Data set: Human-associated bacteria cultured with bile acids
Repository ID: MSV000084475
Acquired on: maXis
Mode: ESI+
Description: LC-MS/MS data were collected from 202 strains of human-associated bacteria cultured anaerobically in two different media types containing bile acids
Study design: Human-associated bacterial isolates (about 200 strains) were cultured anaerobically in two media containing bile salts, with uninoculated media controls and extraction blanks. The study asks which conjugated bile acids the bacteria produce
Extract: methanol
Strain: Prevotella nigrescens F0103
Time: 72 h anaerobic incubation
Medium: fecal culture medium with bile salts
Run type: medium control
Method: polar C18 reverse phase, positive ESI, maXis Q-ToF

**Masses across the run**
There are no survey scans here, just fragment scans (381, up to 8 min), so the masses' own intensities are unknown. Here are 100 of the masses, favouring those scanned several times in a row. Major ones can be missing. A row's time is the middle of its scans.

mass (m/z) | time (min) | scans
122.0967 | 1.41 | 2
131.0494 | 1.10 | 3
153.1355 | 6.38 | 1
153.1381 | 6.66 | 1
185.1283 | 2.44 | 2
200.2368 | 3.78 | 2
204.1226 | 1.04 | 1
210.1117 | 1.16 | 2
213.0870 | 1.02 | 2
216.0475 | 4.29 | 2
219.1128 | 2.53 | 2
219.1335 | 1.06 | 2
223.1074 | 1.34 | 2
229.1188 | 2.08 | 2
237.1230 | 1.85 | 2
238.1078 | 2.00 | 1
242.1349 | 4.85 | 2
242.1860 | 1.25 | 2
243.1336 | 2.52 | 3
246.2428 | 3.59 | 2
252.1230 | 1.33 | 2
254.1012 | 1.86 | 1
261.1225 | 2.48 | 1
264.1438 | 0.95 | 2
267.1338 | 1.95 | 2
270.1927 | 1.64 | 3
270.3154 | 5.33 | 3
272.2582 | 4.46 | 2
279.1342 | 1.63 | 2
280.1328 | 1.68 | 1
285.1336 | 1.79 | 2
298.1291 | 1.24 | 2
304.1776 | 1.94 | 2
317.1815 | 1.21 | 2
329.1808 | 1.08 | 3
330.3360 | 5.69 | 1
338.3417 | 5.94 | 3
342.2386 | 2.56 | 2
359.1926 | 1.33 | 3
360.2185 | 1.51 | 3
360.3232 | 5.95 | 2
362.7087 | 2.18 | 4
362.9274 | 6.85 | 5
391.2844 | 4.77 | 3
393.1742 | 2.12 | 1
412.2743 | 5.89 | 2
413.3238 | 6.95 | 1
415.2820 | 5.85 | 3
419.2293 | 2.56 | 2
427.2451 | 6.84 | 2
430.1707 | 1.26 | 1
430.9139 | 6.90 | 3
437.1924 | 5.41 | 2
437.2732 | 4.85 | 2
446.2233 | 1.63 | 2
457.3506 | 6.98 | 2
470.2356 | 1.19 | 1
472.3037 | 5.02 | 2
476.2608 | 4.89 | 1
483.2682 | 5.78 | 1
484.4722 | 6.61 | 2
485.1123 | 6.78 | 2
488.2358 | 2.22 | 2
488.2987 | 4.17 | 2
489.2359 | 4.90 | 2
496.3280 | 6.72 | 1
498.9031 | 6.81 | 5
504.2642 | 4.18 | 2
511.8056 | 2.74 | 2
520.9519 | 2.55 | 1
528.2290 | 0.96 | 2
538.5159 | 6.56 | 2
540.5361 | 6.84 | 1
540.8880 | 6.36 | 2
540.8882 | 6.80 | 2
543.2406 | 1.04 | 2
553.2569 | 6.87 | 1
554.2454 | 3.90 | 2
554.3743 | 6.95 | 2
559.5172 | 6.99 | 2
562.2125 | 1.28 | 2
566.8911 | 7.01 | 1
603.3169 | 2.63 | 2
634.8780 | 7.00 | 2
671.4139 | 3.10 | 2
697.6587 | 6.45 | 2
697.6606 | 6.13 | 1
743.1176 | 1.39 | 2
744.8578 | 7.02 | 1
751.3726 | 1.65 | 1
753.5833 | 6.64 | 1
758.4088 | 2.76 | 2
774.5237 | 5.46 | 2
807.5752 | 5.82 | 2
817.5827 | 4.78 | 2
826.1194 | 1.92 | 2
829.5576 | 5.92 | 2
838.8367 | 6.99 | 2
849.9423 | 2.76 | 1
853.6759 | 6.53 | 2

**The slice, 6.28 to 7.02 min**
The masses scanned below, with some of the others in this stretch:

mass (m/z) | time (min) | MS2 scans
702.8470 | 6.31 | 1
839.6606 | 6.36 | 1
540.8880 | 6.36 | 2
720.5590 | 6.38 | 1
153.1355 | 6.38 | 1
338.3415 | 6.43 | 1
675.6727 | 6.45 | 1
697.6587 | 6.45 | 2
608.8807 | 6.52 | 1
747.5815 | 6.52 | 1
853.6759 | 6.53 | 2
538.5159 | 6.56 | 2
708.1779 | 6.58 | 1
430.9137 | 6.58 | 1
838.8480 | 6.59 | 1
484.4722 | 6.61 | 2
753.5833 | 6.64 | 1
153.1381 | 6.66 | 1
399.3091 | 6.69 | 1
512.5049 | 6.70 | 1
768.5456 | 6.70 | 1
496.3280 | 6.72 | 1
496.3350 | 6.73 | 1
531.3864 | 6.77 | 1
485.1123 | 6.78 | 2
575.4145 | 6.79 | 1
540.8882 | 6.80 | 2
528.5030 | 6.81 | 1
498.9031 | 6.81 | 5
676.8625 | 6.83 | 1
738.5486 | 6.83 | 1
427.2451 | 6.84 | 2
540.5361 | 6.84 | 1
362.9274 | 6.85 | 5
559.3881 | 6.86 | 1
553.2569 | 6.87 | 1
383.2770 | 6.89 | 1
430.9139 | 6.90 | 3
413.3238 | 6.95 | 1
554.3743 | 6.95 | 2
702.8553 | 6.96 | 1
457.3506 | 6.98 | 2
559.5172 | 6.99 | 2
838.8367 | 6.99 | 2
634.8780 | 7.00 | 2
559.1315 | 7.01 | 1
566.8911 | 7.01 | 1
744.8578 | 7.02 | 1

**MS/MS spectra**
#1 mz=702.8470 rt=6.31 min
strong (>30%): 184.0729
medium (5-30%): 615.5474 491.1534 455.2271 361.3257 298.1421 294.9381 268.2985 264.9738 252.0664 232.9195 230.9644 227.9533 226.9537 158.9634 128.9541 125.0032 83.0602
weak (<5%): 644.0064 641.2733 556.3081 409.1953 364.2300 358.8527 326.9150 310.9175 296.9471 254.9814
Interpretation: Candidate ion formulas, none certain: C14H15BrCl2KN2O19+ 0.64. The first would be C14H15BrCl2N2O19 as [M+K]+. Assuming C14H15BrCl2KN2O19+: fragment formulas: 232.9195 C5H2BrN2O4+, 83.0602 C4H7N2+.

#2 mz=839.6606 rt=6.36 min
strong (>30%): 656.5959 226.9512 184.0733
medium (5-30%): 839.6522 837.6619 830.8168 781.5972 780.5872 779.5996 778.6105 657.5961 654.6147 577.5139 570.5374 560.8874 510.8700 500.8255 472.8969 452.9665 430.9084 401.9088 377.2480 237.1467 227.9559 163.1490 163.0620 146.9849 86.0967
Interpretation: Ion formula probably C48H92N2O7P+. A better scan would help confirm this.

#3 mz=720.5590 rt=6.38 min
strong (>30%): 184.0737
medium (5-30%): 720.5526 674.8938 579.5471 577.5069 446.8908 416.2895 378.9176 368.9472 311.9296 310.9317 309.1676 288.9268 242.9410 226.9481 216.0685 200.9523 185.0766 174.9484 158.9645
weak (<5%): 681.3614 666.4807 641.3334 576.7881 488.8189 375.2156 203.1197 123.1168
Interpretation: The ion is C39H79NO8P+. Class: Glycerophospholipids. A better scan would help confirm this.
Peak assignments:
  123.1168 C9H15+
  184.0737 C5H15NO4P+
  720.5526 C39H79NO8P+ (precursor)

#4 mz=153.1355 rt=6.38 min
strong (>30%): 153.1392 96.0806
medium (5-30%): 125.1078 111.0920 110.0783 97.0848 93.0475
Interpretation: Not annotated.

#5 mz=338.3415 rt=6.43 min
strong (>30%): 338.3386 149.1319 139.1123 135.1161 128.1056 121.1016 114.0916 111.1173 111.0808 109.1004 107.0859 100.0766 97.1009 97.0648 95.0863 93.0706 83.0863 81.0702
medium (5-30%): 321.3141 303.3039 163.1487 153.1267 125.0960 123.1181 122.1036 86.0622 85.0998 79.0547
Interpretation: Tentative: FA 22:1 amide (C22H43NO, [M+H]+). Class: fatty acid amide.
Peak assignments:
  81.0702 C6H9+
  83.0863 C6H11+
  93.0706 C7H9+
  95.0863 C7H11+
  97.0648 C6H9O+
  97.1009 C7H13+
  100.0766 C5H10NO+
  107.0859 C8H11+
  109.1004 C8H13+
  111.0808 C7H11O+
  111.1173 C8H15+
  114.0916 C6H12NO+
  121.1016 C9H13+
  125.0960 C8H13O+
  135.1161 C10H15+
  139.1123 C9H15O+
  149.1319 C11H17+
  153.1267 C10H17O+
  163.1487 C12H19+
  303.3039 C22H39+ (loss of H2O + NH3)
  321.3141 C22H41O+ (loss of NH3)
  338.3386 C22H44NO+ (precursor)

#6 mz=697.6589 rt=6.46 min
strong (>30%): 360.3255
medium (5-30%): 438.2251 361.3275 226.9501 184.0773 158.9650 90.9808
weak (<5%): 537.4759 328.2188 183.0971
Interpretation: Comes out with scan 5, and together they fit one molecule, C22H43NO, as [M+H]+ there and [2M+Na]+ here. So this ion is probably C44H86N2NaO2+.

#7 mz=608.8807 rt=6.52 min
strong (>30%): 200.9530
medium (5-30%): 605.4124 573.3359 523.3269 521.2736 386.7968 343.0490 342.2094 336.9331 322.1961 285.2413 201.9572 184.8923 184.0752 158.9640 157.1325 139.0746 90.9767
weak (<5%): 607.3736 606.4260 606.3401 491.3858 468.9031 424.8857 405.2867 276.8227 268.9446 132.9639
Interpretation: Reads as inorganic or metal-containing ion. A better scan would help confirm this.

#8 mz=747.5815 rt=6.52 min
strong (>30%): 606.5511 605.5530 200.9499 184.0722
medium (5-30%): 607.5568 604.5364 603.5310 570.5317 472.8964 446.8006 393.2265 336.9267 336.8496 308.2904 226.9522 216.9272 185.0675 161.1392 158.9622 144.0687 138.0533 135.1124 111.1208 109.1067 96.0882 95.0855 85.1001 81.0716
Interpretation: By mass alone: 161.1392 C6H17N4O+, 135.1124 C5H15N2O2+, 95.0855 C7H11+.

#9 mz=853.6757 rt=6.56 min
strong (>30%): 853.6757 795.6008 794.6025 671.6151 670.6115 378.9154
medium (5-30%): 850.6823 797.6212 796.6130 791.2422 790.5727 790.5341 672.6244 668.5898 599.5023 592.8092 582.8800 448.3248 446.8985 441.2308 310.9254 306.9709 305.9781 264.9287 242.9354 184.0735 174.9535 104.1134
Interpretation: Probably SM 42:1;O3, C47H95N2O7P, as [M+Na]+.
Peak assignments:
  794.6025 C44H86NNaO7P+ (loss of C3H9N)
  795.6008 C43H85N2NaO7P+ (loss of C4H10)
  853.6757 C47H95N2NaO7P+ (precursor)

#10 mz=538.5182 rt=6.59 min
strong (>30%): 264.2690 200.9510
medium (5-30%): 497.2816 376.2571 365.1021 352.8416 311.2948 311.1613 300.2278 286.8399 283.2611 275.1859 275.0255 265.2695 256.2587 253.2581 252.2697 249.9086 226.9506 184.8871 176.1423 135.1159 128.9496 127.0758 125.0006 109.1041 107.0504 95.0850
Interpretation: Ion C34H68NO3+, likely [M+H]+ of C34H67NO3; structure open.
Peak assignments:
  95.0850 C7H11+
  127.0758 C7H11O2+
  135.1159 C10H15+
  176.1423 C12H18N+
  252.2697 C17H34N+
  264.2690 C18H34N+
  311.2948 C20H39O2+

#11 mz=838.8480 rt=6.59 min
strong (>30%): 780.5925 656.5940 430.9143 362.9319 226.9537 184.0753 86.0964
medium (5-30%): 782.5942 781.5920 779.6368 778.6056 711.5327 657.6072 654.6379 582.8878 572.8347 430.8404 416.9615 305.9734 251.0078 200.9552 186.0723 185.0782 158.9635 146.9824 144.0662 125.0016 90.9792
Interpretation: By mass alone: 144.0662 C6H10NO3+, 86.0964 C5H12N+.

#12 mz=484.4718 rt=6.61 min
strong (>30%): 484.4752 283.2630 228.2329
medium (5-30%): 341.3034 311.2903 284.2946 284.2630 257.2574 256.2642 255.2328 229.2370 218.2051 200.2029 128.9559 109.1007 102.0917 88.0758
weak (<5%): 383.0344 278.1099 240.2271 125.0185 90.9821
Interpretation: Ion formula probably C30H62NO3+.
Ranked candidates for C30H61NO3 [M+H]+:
  CCCCCCCCCCCCCCCC(=O)OCCN(CCO)CCCCCCCCCC (in silico) 0.10
  not listed 0.90
Peak assignments:
  88.0758 C4H10NO+
  102.0917 C5H12NO+
  109.1007 C8H13+
  228.2329 C14H30NO+
  255.2328 C16H31O2+
  256.2642 C16H34NO+
  283.2630 C18H35O2+
  284.2946 C18H38NO+
  341.3034 C21H41O3+
  484.4752 C30H62NO3+ (precursor)

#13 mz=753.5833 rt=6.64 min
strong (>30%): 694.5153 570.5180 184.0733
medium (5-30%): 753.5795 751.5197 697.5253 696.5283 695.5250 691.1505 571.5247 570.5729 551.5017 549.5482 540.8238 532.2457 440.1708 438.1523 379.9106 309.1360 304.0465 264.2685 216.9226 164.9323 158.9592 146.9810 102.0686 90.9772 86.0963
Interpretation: Ion formula probably C41H83N2NaO6P+. A better scan would help confirm this.
Peak assignments:
  86.0963 C5H12N+
  264.2685 C18H34N+
  694.5153 C38H74NNaO6P+ (loss of C3H9N)
  696.5283 C38H76NNaO6P+ (loss of C3H7N)
  697.5253 C37H75N2NaO6P+ (loss of C4H8)
  753.5795 C41H83N2NaO6P+ (precursor)

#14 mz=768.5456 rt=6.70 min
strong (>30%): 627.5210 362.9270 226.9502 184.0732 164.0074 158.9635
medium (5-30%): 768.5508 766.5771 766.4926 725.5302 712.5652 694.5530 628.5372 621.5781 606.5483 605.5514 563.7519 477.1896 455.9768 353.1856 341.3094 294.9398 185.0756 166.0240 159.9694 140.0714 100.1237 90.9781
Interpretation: By mass alone: 166.0240 C6H4N3O3+, 140.0714 C7H10NO2+.

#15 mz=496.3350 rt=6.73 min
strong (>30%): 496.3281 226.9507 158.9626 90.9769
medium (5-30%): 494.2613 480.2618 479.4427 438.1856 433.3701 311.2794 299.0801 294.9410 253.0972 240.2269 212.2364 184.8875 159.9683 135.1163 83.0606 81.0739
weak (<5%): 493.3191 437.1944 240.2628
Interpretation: By mass alone: 135.1163 C10H15+, 83.0606 C4H7N2+.

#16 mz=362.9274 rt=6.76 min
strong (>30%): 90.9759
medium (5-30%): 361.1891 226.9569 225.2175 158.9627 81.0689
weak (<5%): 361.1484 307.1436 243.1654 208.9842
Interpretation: Reads as salt cluster ion.

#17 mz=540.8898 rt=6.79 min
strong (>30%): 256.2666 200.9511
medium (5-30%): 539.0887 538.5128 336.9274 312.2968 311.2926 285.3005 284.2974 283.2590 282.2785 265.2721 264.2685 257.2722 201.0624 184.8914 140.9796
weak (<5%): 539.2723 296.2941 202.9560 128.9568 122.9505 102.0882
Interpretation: Reads as inorganic or metal-containing ion. A better scan would help confirm this.

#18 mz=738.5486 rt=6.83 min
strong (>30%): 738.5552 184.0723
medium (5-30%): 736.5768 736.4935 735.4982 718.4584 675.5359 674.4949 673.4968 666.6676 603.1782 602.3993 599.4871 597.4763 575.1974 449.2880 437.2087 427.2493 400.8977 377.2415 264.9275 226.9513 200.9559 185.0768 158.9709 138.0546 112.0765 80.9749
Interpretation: By mass alone: 112.0765 C6H10NO+.

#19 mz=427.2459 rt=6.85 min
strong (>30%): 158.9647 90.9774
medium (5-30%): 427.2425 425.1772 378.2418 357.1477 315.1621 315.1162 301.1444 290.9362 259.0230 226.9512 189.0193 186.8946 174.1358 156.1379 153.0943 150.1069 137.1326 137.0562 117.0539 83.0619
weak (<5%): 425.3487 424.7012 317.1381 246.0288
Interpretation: Ion formula probably C24H36NaO5+. A better scan would help confirm this. Much of the strong signal is not assigned to this ion.

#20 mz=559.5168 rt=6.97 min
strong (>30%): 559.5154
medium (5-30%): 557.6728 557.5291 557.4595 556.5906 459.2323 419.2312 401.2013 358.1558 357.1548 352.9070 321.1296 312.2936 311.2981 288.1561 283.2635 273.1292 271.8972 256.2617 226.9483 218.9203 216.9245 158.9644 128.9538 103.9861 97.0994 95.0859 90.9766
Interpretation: By mass alone: 95.0859 C7H11+.

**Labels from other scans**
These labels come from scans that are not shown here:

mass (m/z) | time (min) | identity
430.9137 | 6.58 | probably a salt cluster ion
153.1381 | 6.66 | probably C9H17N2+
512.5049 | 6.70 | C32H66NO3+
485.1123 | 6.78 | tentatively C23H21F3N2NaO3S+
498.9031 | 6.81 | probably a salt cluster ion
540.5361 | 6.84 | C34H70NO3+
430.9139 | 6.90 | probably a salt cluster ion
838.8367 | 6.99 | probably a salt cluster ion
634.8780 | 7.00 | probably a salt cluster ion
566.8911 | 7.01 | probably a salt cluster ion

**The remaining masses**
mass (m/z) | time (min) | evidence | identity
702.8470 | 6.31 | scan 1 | unknown
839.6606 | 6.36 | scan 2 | tentatively C48H92N2O7P+
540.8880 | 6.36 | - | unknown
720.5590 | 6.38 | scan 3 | probably C39H79NO8P+
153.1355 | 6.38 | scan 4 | unknown
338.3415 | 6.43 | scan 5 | tentatively FA 22:1 amide or an isomer, C22H43NO [M+H]+, usually a lab contaminant
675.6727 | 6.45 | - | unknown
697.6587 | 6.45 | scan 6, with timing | probably [2M+Na]+ of the molecule that gives 338.3415 (tentatively FA 22:1 amide or an isomer), usually a lab contaminant
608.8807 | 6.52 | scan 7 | probably an inorganic or metal-containing ion
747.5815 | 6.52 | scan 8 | unknown
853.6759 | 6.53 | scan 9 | likely SM 42:1;O3, C47H95N2O7P [M+Na]+
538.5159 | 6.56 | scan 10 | probably C34H67NO3 [M+H]+
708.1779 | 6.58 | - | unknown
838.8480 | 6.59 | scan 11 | unknown
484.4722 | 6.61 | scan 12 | tentatively C30H62NO3+
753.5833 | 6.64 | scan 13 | tentatively C41H83N2NaO6P+
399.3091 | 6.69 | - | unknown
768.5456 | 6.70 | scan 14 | unknown
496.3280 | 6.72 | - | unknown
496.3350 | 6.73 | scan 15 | unknown
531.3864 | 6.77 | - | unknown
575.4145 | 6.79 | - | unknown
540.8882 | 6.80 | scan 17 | probably an inorganic or metal-containing ion
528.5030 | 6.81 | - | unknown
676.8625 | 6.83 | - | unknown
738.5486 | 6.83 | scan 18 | unknown
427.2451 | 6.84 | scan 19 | tentatively C24H36NaO5+ (the spectrum may be mixed)
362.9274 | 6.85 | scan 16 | probably a salt cluster ion
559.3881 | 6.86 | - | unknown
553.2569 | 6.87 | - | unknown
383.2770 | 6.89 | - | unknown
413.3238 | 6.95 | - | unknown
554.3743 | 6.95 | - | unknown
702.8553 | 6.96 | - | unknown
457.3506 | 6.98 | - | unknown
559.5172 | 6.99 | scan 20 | unknown
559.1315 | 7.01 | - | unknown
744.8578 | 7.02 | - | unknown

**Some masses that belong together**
- At 6.43 min, 2 masses probably come from one molecule, tentatively FA 22:1 amide or an isomer (C22H43NO), usually a lab contaminant: 338.3415 [M+H]+ and 697.6587 [2M+Na]+.